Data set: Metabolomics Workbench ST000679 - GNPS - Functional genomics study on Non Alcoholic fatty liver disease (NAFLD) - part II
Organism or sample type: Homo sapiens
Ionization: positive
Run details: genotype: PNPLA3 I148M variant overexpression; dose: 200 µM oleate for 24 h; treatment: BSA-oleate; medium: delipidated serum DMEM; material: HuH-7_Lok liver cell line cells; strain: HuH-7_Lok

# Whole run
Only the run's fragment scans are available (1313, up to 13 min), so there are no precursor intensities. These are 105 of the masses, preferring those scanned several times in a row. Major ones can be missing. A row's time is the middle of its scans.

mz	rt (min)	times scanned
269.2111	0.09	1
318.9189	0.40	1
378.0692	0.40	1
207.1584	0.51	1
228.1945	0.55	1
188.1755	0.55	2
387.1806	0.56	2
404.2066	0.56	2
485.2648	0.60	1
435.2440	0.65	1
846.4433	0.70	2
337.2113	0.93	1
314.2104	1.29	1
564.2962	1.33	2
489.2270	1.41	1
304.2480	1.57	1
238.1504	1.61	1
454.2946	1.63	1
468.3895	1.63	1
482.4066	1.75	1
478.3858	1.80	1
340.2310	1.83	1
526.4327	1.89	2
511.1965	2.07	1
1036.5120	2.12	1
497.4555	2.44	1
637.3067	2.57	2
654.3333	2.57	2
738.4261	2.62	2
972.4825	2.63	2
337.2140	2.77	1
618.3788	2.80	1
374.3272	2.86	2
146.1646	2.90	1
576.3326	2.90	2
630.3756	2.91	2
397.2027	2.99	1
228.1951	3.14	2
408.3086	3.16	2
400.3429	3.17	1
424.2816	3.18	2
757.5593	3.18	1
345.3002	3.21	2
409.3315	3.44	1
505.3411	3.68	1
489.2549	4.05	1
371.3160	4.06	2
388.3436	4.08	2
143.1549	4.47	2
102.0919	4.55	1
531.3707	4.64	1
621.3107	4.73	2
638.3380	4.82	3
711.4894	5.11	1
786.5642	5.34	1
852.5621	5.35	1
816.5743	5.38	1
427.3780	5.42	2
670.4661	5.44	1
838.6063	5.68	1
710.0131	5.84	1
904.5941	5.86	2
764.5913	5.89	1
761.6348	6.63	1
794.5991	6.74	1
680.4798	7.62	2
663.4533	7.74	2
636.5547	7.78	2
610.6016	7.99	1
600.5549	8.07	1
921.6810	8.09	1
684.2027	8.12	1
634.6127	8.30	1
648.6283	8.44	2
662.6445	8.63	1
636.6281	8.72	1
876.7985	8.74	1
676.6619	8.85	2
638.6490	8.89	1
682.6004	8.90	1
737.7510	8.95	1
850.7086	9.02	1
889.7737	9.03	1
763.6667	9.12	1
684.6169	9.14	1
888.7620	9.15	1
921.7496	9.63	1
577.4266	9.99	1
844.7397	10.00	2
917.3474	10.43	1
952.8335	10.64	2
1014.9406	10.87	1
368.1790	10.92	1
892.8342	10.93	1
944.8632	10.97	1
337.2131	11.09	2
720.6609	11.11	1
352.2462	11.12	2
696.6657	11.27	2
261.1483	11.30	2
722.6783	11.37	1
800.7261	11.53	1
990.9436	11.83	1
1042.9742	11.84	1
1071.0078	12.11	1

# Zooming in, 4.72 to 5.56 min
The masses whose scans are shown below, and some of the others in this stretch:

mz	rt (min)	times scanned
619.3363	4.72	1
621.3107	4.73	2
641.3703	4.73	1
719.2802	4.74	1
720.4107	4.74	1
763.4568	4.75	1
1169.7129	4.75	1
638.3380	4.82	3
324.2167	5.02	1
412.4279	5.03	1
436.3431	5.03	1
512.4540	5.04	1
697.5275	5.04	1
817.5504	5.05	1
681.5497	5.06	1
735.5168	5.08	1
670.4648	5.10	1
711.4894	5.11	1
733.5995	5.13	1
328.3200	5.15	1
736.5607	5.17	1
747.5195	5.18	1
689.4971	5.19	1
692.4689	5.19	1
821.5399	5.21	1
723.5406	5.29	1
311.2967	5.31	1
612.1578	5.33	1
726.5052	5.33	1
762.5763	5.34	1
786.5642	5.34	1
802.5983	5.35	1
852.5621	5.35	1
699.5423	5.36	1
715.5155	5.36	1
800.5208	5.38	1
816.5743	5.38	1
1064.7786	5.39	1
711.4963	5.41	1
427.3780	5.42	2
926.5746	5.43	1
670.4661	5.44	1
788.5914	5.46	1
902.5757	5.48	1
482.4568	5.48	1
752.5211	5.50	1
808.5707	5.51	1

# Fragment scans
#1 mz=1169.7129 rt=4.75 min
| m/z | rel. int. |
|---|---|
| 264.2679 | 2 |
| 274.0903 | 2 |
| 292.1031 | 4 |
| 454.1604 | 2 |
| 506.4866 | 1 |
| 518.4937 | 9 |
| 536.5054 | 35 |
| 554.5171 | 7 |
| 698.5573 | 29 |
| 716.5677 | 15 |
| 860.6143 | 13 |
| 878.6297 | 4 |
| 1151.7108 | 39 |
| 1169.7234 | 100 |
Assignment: C57H105N2O22+; most likely C57H104N2O22 as [M+H]+. No structure assigned. Class: Sphingolipids.
Structure candidates for C57H104N2O22 [M+H]+, most likely first:
GM3 t18:0/16:1, CCCCCCCCCC=CCCCCC(=O)NC(COC1OC(CO)C(OC2OC(CO)C(O)C(OC3(C(=O)O)CC(O)C(NC(C)=O)C(C(O)C(O)CO)O3)C2O)C(O)C1O)C(O)C(O)CCCCCCCCCCCCCC 0.13
CCCCCCCCCCCCCC=CC(O)C(COC1OC(CO)C(OC2OC(CO)C(O)C(OC3(C(=O)O)CC(O)C(NC(C)=O)C(C(O)C(O)CO)O3)C2O)C(O)C1O)NC(=O)C(O)CCCCCCCCCCCCCC (in silico) 0.03
other 0.84
Assigned peaks:
m/z 1169.7234 C57H105N2O22+ (precursor)
m/z 1151.7108 C57H103N2O21+ loss of H2O
m/z 878.6297 C50H88NO11+
m/z 860.6143 C46H86NO13+
m/z 716.5677 C40H78NO9+
m/z 698.5573 C40H76NO8+
m/z 518.4937 C34H64NO2+
m/z 454.1604 C35H20N+
m/z 292.1031 C11H18NO8+
m/z 274.0903 C11H16NO7+
m/z 264.2679 C18H34N+

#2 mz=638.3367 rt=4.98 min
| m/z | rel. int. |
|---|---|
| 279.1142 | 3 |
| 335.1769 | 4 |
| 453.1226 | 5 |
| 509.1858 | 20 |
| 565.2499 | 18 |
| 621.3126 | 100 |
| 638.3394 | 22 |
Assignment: Tentative composition C33H54NO7P2+.
Structure candidates for C33H50O7P2 [M+NH4]+, most likely first:
CC(C)(C)c1ccc(OP2OCC3(CO2)COP(=O)(Oc2ccc(C(C)(C)C)cc2C(C)(C)C)OC3)c(C(C)(C)C)c1 0.39
other 0.61
Assigned peaks:
m/z 638.3394 C33H54NO7P2+ (precursor)
m/z 621.3126 C33H51O7P2+ loss of NH3
m/z 565.2499 C29H43O7P2+ loss of C4H11N
m/z 509.1858 C25H35O7P2+
m/z 453.1226 C21H27O7P2+

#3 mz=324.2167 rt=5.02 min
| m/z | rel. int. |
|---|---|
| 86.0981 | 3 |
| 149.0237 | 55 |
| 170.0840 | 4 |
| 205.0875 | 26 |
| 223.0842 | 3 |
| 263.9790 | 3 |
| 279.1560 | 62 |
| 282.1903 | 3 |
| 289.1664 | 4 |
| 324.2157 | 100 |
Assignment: Tentative composition C18H30NO4+. This scan alone may not settle the call.

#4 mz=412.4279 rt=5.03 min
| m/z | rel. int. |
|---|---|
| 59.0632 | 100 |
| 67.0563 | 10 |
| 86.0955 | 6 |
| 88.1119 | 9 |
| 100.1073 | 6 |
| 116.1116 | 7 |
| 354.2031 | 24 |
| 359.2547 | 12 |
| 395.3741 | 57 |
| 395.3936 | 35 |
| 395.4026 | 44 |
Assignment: Losses from the precursor: NH3 to 395.4026. Fragments with one fitting formula: 88.1119 C5H14N+, 86.0955 C5H12N+. No formula scored well. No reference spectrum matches.

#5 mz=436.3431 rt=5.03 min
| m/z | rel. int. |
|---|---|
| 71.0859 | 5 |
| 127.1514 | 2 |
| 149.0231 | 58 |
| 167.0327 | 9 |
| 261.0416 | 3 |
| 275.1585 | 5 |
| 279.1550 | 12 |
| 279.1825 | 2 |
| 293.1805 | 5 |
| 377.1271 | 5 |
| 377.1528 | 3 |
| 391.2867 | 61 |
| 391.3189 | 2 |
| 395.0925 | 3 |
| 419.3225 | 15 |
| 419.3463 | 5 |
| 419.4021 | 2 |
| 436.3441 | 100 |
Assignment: Likely Diisononyl phthalate, CC(C)CCCCCCOC(=O)c1ccccc1C(=O)OCCCCCCC(C)C or a close isomer (C26H42O4, [M+NH4]+). Class: Benzene and substituted derivatives. This scan alone may not settle the call.
Assigned peaks:
m/z 436.3441 C26H46NO4+ (precursor)
m/z 391.2867 C24H39O4+ loss of C2H7N
m/z 167.0327 C8H7O4+
m/z 149.0231 C8H5O3+
m/z 71.0859 C5H11+

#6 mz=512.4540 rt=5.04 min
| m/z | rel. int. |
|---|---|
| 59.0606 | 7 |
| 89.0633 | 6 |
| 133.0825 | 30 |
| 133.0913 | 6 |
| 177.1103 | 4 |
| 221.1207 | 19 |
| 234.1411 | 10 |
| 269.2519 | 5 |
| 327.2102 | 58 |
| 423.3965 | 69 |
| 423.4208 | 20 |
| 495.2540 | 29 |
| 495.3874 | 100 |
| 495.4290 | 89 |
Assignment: Losses from the precursor: NH3 to 495.4290. Fragments with one fitting formula: 59.0606 C2H7N2+. No formula scored well. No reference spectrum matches.

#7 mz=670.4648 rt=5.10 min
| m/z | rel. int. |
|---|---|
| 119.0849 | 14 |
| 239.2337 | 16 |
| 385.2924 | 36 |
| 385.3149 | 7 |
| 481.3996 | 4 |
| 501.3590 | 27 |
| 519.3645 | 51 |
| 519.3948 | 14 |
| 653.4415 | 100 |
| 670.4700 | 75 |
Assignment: Tentative composition C40H64NO7+.
Assigned peaks:
m/z 670.4700 C40H64NO7+ (precursor)
m/z 653.4415 C40H61O7+ loss of NH3
m/z 519.3948 C39H51+
m/z 519.3645 C31H51O6+
m/z 501.3590 C31H49O5+
m/z 385.2924 C22H41O5+
m/z 119.0849 C9H11+

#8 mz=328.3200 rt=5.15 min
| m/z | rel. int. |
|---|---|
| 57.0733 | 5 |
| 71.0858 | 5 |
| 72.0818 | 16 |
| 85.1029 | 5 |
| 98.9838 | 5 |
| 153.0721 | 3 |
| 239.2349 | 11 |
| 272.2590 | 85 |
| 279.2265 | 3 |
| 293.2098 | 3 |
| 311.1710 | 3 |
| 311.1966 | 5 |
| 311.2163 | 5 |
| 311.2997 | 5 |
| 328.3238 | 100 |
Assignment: Fragments with one fitting formula: 72.0818 C4H10N+, 71.0858 C5H11+. Tentative formulas, best first: C20H42NO2+, score 0.42. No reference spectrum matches.

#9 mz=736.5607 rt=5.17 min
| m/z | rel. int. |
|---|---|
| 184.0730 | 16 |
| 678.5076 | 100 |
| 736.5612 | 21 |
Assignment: Tentative composition C44H71N7NaO+. This scan alone may not settle the call.
Assigned peaks:
m/z 736.5612 C44H71N7NaO+ (precursor)
m/z 678.5076 C42H65N5NaO+ loss of C2H6N2

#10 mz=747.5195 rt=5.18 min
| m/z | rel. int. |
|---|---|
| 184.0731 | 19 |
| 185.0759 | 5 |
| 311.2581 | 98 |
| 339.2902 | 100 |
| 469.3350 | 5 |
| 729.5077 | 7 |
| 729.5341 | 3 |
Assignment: C40H76O10P+; most likely C40H75O10P as [M+H]+. No structure assigned. Class: Glycerophospholipids. This scan alone may not settle the call.
Assigned peaks:
m/z 729.5077 C40H74O9P+ loss of H2O
m/z 339.2902 C21H39O3+
m/z 311.2581 C19H35O3+

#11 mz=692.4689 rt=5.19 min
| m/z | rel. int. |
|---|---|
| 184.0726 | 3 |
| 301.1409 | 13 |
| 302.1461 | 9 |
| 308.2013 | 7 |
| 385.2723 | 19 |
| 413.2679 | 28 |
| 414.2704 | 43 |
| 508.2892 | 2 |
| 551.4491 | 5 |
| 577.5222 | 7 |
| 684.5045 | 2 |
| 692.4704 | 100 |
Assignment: Tentative composition C39H67NO7P+.
Assigned peaks:
m/z 692.4704 C39H67NO7P+ (precursor)
m/z 551.4491 C37H59O3+
m/z 308.2013 C21H26NO+
m/z 301.1409 C11H26O7P+
m/z 184.0726 C5H15NO4P+

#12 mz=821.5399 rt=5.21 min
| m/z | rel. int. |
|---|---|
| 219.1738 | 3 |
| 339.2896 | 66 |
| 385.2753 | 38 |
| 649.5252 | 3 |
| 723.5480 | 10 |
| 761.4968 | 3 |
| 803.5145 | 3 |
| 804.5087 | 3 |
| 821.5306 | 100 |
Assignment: Tentative composition C46H78O10P+.
Assigned peaks:
m/z 821.5306 C46H78O10P+ (precursor)
m/z 385.2753 C25H37O3+
m/z 339.2896 C21H39O3+
m/z 219.1738 C15H23O+

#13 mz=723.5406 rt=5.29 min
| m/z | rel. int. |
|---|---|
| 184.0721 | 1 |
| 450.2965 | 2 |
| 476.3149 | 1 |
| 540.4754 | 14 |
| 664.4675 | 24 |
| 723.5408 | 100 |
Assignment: C39H77N2NaO6P+; most likely C39H77N2O6P as [M+Na]+. No structure assigned. Class: Sphingolipids.
Assigned peaks:
m/z 723.5408 C39H77N2NaO6P+ (precursor)
m/z 664.4675 C36H68NNaO6P+ loss of C3H9N
m/z 476.3149 C24H47NO6P+

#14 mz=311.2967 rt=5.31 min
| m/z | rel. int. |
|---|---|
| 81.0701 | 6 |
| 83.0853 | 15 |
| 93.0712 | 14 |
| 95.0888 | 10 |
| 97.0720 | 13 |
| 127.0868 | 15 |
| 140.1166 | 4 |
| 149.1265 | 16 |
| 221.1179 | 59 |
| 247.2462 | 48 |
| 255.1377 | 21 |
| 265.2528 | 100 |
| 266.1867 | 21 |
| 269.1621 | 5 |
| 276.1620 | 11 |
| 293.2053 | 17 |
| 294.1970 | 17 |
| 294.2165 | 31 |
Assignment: Fragments with one fitting formula: 83.0853 C6H11+, 81.0701 C6H9+. No formula scored well. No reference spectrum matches.

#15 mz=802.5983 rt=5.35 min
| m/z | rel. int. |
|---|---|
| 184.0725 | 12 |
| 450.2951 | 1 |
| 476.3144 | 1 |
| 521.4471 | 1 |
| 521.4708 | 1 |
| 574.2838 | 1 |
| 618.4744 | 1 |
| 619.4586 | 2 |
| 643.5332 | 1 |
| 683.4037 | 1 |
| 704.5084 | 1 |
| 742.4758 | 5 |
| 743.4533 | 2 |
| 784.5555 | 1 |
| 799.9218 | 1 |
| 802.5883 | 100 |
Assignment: Tentative composition C44H85NO9P+.
Assigned peaks:
m/z 802.5883 C44H85NO9P+ (precursor)
m/z 643.5332 C41H71O5+
m/z 521.4708 C30H66O4P+
m/z 476.3144 C24H47NO6P+
m/z 450.2951 C22H45NO6P+
m/z 184.0725 C5H15NO4P+

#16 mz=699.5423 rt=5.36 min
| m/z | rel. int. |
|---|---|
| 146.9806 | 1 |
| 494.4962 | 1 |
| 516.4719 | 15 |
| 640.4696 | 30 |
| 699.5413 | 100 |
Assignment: C37H77N2NaO6P+; most likely C37H77N2O6P as [M+Na]+. No structure assigned.
Assigned peaks:
m/z 699.5413 C37H77N2NaO6P+ (precursor)
m/z 640.4696 C34H68NNaO6P+ loss of C3H9N

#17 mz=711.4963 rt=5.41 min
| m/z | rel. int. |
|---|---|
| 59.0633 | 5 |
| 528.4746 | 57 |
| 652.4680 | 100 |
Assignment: Tentative composition C42H67N2O7+. This ion alone may not settle the call.
Assigned peaks:
m/z 652.4680 C41H64O6+•

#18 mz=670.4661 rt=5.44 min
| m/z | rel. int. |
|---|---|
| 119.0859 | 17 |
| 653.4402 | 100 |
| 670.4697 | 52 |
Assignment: C40H64NO7+; most likely C40H60O7 as [M+NH4]+. No structure assigned.
Assigned peaks:
m/z 670.4697 C40H64NO7+ (precursor)
m/z 653.4402 C40H61O7+ loss of NH3
m/z 119.0859 C9H11+

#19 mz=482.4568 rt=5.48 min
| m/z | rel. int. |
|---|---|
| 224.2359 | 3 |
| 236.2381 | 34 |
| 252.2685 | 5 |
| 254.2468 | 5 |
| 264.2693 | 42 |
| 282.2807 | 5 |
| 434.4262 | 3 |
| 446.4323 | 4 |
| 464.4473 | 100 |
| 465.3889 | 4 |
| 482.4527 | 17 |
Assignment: Lipid: Cer 30:1;O2 (C30H59NO3, [M+H]+).
Assigned peaks:
m/z 482.4527 C30H60NO3+ (precursor)
m/z 464.4473 C30H58NO2+ loss of H2O
m/z 282.2807 C18H36NO+
m/z 264.2693 C18H34N+
m/z 254.2468 C16H32NO+
m/z 252.2685 C17H34N+
m/z 236.2381 C16H30N+

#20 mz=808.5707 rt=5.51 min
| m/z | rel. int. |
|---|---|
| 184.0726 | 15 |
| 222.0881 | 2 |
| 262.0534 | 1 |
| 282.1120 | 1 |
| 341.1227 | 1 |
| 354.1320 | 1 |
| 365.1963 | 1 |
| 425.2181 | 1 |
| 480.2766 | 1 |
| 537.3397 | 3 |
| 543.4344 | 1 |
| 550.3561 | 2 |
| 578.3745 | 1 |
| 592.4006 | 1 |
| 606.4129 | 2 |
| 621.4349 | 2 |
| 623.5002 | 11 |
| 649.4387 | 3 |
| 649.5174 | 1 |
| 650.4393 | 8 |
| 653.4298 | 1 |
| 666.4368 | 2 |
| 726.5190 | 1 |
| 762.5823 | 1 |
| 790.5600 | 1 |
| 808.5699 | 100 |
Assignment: Tentative composition C42H83NO11P+.
Structure candidates for C42H82NO11P [M+H]+, most likely first:
CCCCCCCCCCCCCCCC(=O)OCC(COP(=O)([O-])OCC[N+](C)(C)C)OC(=O)CCCCCCCC1OOC(CCCCCCCC)O1 0.31
CCCCCCCCCCCCCCCC(=O)OCC(COP(=O)(O)OCCN(C)CC)OC(=O)CCCCCCCC1OOC(CCCCCCCC)O1 0.03
other 0.66
Assigned peaks:
m/z 808.5699 C42H83NO11P+ (precursor)
m/z 790.5600 C42H81NO10P+ loss of H2O
m/z 666.4368 C33H65NO10P+
m/z 650.4393 C33H65NO9P+
m/z 649.5174 C36H74O7P+
m/z 606.4129 C31H61NO8P+
m/z 592.4006 C30H59NO8P+
m/z 341.1227 C16H21O8+
m/z 222.0881 C8H17NO4P+
m/z 184.0726 C5H15NO4P+

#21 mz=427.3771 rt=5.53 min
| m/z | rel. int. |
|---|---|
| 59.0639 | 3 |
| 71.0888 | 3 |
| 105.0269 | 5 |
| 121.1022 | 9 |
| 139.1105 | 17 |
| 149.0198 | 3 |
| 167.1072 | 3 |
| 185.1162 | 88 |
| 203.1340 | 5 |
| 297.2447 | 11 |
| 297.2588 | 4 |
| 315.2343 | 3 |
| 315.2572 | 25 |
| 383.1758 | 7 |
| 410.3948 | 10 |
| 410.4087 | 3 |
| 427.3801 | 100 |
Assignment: C26H51O4+; most likely C26H50O4 as [M+H]+. No structure assigned. Class: Fatty Acyls. This scan alone may not settle the call.
Structure candidates for C26H50O4 [M+H]+, most likely first:
Dioctyl sebacate, CCCCCCCCOC(=O)CCCCCCCCC(=O)OCCCCCCCC 0.29
bis (2ethylhexyl) sebacate, CCCCC(CC)COC(=O)CCCCCCCCC(=O)OCC(CC)CCCC 0.05
10-O-(2-ethylhexyl) 1-O-octyl decanedioate, CCCCCCCCOC(=O)CCCCCCCCC(=O)OCC(CC)CCCC 0.03
bis(6-methylheptyl) decanedioate, CC(C)CCCCCOC(=O)CCCCCCCCC(=O)OCCCCCC(C)C 0.03
other 0.60
Assigned peaks:
m/z 427.3801 C26H51O4+ (precursor)
m/z 185.1162 C10H17O3+
m/z 139.1105 C9H15O+
m/z 121.1022 C9H13+

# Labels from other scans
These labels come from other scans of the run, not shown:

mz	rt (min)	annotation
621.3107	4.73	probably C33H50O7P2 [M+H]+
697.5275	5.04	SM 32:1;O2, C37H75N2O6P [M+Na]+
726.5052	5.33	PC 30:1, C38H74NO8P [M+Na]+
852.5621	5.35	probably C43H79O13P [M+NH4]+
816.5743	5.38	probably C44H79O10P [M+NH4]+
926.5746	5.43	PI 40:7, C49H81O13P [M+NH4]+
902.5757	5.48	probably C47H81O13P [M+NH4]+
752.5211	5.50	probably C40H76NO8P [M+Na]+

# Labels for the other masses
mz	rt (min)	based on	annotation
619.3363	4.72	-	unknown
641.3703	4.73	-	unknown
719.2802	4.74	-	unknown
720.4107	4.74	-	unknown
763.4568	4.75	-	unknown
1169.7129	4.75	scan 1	probably C57H104N2O22 [M+H]+
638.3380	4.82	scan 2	tentatively C33H54NO7P2+
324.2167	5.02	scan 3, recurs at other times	tentatively C18H30NO4+ (perhaps background, or a peak's tail)
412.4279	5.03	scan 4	unknown
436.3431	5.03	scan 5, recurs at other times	likely Diisononyl phthalate or an isomer, C26H42O4 [M+NH4]+, usually a lab contaminant (perhaps background, or a peak's tail)
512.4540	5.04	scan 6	unknown
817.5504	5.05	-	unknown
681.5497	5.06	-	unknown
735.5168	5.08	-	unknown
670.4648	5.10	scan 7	tentatively C40H64NO7+
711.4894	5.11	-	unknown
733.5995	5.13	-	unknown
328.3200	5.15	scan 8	unknown
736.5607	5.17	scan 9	tentatively C44H71N7NaO+
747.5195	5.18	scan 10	probably C40H75O10P [M+H]+
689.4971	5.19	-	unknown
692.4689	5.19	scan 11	tentatively C39H67NO7P+
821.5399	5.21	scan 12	tentatively C46H78O10P+
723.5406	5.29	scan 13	probably C39H77N2O6P [M+Na]+
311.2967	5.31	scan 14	unknown
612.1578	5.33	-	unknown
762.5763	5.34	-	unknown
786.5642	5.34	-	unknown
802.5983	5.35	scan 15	tentatively C44H85NO9P+
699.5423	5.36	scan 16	probably C37H77N2O6P [M+Na]+
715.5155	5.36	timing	probably [M+K]+ of the molecule that gives 699.5423 (C37H77N2O6P)
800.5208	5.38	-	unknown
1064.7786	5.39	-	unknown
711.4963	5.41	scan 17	tentatively C42H67N2O7+
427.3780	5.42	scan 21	probably C26H50O4 [M+H]+
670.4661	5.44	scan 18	probably C40H60O7 [M+NH4]+
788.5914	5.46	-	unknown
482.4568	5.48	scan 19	Cer 30:1;O2, C30H59NO3 [M+H]+
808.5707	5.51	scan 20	tentatively C42H83NO11P+

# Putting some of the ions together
- At 5.36 min, 2 masses probably come from one molecule, C37H77N2O6P: 699.5423 [M+Na]+ and 715.5155 [M+K]+.